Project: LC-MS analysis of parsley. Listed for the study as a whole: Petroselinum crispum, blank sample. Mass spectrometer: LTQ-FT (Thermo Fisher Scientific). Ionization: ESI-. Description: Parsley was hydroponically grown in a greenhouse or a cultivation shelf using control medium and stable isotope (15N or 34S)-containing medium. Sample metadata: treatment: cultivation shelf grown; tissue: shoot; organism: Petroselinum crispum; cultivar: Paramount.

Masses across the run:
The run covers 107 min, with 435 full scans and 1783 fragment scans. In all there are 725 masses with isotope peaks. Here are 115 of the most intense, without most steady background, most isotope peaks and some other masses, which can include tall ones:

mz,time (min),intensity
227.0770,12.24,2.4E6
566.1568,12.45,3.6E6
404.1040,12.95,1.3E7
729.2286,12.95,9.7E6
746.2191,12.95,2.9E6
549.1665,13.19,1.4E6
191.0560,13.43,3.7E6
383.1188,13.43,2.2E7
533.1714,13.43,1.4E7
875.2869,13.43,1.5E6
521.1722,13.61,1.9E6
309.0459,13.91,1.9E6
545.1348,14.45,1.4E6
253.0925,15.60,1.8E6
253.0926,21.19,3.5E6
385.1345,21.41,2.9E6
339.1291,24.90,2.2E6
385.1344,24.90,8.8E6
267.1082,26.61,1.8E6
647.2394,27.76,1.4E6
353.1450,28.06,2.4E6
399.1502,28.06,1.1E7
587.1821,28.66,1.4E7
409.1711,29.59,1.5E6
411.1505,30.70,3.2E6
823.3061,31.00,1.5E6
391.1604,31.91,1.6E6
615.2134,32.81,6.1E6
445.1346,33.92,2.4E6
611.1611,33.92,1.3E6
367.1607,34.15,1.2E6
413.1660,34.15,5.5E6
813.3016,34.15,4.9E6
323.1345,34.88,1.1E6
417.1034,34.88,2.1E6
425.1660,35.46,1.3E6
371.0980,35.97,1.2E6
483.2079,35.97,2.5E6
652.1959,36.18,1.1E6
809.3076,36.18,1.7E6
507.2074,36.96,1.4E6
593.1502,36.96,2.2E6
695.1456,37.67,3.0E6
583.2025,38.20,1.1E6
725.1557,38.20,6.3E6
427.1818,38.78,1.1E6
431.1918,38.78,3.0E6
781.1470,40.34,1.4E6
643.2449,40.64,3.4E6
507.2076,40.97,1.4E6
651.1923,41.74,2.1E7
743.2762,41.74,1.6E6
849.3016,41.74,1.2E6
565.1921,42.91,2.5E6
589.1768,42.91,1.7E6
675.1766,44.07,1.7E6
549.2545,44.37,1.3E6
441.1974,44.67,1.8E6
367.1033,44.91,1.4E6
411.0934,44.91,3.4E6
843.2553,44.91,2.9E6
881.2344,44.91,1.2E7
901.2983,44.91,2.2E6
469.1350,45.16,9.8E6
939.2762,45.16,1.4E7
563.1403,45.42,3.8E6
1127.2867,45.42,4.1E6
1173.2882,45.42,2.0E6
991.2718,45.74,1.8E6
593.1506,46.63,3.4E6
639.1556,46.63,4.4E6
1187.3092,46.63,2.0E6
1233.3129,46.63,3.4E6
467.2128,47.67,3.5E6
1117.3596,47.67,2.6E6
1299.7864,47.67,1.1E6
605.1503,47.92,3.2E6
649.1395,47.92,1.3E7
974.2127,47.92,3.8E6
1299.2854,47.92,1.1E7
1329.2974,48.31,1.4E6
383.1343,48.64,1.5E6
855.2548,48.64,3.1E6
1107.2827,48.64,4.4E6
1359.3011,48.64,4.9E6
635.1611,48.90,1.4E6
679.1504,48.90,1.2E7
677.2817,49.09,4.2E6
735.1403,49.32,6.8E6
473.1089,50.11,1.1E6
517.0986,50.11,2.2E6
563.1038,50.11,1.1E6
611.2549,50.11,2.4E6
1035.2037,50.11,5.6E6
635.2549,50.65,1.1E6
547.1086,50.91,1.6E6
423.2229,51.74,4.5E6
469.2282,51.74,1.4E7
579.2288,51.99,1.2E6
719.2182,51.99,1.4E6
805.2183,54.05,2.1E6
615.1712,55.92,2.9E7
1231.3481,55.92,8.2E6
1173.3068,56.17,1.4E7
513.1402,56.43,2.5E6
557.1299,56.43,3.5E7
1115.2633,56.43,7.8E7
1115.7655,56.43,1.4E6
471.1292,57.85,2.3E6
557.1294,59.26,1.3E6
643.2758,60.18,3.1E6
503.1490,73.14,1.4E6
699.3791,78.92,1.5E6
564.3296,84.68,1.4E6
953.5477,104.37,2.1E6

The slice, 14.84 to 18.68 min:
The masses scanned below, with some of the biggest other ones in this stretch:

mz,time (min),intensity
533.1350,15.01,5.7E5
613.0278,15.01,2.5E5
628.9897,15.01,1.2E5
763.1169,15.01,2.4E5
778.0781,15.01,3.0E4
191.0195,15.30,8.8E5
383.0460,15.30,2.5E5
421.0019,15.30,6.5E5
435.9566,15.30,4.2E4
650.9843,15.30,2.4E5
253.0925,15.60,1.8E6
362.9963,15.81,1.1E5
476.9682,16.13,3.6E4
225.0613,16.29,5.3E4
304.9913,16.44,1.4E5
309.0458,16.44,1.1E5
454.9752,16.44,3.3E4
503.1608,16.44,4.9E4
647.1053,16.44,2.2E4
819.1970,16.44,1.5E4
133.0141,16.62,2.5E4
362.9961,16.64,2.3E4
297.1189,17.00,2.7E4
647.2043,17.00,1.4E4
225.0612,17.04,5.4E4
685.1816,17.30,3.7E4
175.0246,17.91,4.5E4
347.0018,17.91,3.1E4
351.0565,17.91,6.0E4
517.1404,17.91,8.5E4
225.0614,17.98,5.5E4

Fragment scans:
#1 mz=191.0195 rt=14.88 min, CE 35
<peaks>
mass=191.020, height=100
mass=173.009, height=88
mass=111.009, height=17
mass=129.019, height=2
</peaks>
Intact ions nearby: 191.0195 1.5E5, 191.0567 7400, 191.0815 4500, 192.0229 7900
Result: Ion C6H7O7-, likely [M-H]- of C6H8O7; structure open.
Annotated peaks: 111.009: C5H3O3-; 173.009: C6H5O6-; 191.020: C6H7O7- precursor
Ranked candidates for C6H8O7 [M-H]-: Isocitric acid, O=C(O)CC(C(=O)O)C(O)C(=O)O (0.32); Citric acid, O=C(O)CC(O)(CC(=O)O)C(=O)O (0.17); Glucaro-1,4-lactone, O=C1OC(C(O)C(=O)O)C(O)C1O (0.05); none of these (0.46)

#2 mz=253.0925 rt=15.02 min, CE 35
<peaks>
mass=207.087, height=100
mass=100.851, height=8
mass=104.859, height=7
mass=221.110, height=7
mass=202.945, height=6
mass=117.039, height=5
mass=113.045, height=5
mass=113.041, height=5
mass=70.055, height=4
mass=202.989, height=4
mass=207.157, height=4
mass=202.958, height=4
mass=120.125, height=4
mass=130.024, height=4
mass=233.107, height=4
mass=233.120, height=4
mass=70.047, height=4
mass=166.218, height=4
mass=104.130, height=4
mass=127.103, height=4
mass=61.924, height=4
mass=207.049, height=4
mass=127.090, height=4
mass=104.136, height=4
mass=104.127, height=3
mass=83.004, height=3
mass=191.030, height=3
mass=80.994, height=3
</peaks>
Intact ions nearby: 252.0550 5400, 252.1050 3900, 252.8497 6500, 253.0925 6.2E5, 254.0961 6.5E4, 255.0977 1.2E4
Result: Tentative composition C9H17O8-.
Annotated peaks: 207.087: C8H15O6-

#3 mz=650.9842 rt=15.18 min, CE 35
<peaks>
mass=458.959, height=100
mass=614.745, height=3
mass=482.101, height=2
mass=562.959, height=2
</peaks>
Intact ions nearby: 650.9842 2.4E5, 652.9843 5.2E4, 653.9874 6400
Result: Likely inorganic or metal-containing ion.

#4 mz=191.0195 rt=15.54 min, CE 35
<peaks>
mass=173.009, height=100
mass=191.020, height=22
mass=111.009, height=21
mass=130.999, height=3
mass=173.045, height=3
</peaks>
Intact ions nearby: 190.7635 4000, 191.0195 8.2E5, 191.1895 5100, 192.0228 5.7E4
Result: The ion is C6H7O7-.
Annotated peaks: 111.009: C5H3O3-; 173.009: C6H5O6-; 191.020: C6H7O7- precursor

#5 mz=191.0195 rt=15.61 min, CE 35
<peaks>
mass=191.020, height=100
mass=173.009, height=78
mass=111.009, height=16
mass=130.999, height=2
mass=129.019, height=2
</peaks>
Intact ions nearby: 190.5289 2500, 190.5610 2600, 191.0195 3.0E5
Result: The ion is C6H7O7-.
Annotated peaks: 111.009: C5H3O3-; 173.009: C6H5O6-; 191.020: C6H7O7- precursor

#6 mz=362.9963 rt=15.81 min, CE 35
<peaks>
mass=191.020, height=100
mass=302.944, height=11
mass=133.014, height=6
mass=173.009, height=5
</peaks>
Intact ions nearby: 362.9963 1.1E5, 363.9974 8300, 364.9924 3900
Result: Candidate ion formulas, none certain: C8H12O14P- 0.71; C11H11N2O8S2- 0.17. Top candidate: [M-H]- of C8H13O14P. Under C8H12O14P-: assigned product ions: 191.020 C6H7O7-, 173.009 C6H5O6-, 133.014 C4H5O5-.

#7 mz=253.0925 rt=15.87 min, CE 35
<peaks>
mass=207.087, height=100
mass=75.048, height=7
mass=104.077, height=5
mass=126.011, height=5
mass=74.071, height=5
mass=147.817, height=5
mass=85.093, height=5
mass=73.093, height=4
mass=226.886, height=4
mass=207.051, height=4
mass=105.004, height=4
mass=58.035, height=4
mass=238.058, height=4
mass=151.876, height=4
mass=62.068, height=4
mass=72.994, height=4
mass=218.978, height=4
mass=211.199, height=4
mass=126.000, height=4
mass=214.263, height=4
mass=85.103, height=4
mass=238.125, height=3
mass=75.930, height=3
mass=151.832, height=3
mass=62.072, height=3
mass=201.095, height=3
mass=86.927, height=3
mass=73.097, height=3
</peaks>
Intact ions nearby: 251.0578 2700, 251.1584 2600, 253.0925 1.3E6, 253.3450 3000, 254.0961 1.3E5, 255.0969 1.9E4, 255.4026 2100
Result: The ion is C9H17O8-.
Annotated peaks: 207.051: C7H11O7-; 207.087: C8H15O6-

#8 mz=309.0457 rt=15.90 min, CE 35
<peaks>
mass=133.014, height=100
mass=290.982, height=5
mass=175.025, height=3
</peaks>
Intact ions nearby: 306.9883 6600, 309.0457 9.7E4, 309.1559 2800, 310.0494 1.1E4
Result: Likely inorganic or metal-containing ion. A better scan would help confirm this.

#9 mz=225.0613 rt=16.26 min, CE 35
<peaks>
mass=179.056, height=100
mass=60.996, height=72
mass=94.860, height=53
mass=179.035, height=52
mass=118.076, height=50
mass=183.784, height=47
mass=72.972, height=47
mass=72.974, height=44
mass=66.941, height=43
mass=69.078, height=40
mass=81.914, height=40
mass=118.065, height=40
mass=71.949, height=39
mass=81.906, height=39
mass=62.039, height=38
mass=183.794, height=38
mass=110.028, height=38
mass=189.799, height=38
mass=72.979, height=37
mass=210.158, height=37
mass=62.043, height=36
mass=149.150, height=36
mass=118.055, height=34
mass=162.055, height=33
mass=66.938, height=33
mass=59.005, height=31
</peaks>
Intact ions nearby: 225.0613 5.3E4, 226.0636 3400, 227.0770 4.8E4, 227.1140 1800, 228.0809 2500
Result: Tentative composition C7H13O8-. Some main peaks are unassigned, so the spectrum may be mixed.

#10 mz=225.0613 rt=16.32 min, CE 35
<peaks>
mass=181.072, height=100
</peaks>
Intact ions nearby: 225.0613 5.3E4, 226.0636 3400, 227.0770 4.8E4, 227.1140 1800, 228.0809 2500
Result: Tentative composition C7H13O8-. A better scan would help confirm this.
Annotated peaks: 181.072: C6H13O6-

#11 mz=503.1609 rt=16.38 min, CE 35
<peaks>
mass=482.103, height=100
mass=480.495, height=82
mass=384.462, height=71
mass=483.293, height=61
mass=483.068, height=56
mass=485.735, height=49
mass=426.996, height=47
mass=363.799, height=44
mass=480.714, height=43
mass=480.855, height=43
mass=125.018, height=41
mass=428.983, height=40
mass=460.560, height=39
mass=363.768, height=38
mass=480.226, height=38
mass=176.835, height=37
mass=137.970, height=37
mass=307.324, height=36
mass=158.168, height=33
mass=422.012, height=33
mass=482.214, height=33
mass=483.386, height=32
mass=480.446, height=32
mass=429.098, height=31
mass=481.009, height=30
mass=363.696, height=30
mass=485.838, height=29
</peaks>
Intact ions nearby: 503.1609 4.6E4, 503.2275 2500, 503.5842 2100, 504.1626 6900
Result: Tentative composition C18H31O16-. Some main peaks are unassigned, so the spectrum may be mixed.

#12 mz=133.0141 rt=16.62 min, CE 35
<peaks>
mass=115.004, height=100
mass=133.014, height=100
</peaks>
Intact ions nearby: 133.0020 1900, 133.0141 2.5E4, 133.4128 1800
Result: Tentatively Malic acid, O=C(O)CC(O)C(=O)O (C4H6O5, [M-H]-).
Annotated peaks: 115.004: C4H3O4-; 133.014: C4H5O5- precursor
Ranked candidates for C4H6O5 [M-H]-: Malic acid, O=C(O)CC(O)C(=O)O (0.56); 2,4,4-trihydroxybut-3-enoic acid, O=C(O)C(O)C=C(O)O (0.13); 3,4,4-trihydroxybut-2-enoic acid, O=C(O)C=C(O)C(O)O (0.05); none of these (0.26)

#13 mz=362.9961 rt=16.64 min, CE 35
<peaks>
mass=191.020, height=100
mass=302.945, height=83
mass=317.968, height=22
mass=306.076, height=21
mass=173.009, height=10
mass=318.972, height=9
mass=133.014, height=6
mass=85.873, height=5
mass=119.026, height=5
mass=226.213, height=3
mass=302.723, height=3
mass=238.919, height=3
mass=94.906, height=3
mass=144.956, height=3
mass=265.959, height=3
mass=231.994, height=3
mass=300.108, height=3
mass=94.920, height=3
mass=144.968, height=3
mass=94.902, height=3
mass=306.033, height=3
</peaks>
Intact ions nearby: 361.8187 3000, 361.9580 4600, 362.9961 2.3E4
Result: Likely inorganic or metal-containing ion. A better scan would help confirm this.

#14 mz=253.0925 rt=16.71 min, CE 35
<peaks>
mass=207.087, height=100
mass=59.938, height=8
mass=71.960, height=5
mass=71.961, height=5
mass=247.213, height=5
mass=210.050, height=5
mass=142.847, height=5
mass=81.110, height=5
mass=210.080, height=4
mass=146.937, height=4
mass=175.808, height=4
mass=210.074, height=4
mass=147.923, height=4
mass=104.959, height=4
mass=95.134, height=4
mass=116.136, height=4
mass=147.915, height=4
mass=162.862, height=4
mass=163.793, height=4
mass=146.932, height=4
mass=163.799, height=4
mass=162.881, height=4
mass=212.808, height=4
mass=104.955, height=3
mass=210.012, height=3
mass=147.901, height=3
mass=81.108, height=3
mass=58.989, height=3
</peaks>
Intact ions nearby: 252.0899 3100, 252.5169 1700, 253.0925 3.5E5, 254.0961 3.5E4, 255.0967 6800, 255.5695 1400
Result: Tentative composition C9H17O8-.
Annotated peaks: 207.087: C8H15O6-

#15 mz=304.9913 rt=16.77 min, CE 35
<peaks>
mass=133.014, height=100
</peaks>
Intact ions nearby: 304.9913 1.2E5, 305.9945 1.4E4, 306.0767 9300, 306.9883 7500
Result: Likely inorganic or metal-containing ion. A better scan would help confirm this.

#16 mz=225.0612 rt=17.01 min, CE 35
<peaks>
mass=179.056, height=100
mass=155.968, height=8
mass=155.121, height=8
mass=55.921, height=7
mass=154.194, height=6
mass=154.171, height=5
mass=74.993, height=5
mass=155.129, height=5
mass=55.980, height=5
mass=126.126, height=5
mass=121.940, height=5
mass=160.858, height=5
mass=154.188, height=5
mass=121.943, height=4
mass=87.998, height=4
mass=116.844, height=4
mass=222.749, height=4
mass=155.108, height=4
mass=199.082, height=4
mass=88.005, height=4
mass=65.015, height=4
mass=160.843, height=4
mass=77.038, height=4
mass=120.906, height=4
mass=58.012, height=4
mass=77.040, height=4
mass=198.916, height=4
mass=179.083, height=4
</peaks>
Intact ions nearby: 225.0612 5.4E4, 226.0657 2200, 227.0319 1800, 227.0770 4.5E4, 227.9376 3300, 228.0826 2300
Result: The ion is C7H13O8-.
Annotated peaks: 179.056: C6H11O6-

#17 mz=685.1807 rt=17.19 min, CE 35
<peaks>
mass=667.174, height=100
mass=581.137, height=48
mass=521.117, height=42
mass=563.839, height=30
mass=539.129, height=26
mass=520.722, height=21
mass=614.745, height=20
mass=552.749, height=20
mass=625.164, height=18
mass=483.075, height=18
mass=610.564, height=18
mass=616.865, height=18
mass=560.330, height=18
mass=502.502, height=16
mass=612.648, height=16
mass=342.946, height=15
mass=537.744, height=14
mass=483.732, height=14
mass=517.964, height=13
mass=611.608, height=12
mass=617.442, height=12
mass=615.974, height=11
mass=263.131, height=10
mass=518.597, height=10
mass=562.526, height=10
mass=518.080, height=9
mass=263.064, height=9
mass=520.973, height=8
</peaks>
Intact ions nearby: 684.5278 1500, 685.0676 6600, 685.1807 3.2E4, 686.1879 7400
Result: Candidate ion formulas, none certain: C39H29N2O10- 0.32.

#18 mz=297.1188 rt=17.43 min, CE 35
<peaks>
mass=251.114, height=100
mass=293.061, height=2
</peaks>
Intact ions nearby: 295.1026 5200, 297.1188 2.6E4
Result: Tentative composition C11H21O9-.
Annotated peaks: 251.114: C10H19O7-

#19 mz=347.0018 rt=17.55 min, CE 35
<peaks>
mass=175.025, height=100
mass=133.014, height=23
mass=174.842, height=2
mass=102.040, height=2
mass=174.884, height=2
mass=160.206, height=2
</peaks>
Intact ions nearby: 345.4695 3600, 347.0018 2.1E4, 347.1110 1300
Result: Candidate ion formulas, none certain: C8H12O13P- 0.30.

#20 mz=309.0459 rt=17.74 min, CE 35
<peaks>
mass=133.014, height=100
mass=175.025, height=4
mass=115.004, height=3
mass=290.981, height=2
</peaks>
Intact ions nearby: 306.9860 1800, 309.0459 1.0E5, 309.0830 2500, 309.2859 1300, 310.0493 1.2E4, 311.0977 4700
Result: Tentative composition C10H13O11-.
Annotated peaks: 133.014: C4H5O5-; 175.025: C6H7O6-

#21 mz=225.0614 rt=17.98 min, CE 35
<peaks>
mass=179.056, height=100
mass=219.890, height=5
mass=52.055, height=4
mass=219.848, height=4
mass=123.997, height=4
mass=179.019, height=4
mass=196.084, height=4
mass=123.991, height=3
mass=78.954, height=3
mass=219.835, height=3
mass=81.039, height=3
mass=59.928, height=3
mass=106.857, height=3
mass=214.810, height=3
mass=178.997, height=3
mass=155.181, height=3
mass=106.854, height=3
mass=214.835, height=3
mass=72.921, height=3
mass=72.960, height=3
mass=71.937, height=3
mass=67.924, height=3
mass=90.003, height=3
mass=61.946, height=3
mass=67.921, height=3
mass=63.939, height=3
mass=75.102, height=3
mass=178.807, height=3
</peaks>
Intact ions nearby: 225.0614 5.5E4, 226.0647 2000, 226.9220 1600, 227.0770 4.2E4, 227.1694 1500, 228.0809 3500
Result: The ion is C7H13O8-.
Annotated peaks: 179.056: C6H11O6-

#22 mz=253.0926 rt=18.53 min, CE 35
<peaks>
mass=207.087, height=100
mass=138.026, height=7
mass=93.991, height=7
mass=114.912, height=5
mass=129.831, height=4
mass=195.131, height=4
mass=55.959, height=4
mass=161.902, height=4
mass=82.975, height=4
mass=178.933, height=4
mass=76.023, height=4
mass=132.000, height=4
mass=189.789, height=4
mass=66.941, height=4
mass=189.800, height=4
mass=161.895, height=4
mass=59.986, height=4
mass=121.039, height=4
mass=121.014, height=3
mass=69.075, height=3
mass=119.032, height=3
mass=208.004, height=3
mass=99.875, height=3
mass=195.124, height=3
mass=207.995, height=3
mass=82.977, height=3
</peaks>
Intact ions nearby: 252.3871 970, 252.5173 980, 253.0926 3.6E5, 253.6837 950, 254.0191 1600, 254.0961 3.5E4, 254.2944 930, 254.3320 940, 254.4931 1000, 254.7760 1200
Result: The ion is C9H17O8-.
Annotated peaks: 207.087: C8H15O6-

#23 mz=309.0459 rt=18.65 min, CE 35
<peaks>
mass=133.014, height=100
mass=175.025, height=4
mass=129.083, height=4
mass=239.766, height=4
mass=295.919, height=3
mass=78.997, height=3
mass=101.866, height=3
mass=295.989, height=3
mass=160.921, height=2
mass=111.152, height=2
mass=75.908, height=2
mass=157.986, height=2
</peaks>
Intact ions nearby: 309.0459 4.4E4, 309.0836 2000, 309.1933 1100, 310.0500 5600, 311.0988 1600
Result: Likely inorganic or metal-containing ion. A better scan would help confirm this.

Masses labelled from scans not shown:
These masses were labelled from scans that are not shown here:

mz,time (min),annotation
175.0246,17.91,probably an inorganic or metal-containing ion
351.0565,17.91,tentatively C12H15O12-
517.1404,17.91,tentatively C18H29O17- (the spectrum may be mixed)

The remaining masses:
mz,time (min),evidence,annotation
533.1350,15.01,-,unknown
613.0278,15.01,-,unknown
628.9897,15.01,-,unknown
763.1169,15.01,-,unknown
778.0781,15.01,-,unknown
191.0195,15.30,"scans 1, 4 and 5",probably C6H8O7 [M-H]-
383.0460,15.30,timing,probably [2M-H]- of the molecule that gives 191.0195 (C6H8O7)
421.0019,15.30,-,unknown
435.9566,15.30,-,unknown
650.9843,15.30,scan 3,probably an inorganic or metal-containing ion
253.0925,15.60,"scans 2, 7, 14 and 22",tentatively C9H17O8-
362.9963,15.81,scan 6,unknown
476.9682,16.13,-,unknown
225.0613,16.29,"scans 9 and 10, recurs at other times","tentatively C7H13O8- (the spectrum may be mixed) (perhaps background, or a peak's tail)"
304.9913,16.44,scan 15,probably an inorganic or metal-containing ion
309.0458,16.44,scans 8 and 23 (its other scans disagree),probably an inorganic or metal-containing ion
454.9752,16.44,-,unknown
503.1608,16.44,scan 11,tentatively C18H31O16- (the spectrum may be mixed)
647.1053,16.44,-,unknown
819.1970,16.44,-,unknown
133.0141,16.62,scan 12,"tentatively Malic acid, C4H6O5 [M-H]-"
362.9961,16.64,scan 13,probably an inorganic or metal-containing ion
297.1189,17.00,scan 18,tentatively C11H21O9-
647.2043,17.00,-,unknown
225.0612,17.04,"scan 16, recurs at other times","C7H13O8- (perhaps background, or a peak's tail)"
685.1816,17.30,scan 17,unknown
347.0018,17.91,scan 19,unknown
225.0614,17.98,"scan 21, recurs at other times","C7H13O8- (perhaps background, or a peak's tail)"

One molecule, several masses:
- At 15.30 min, 2 masses probably come from one molecule, C6H8O7: 191.0195 [M-H]- and 383.0460 [2M-H]-.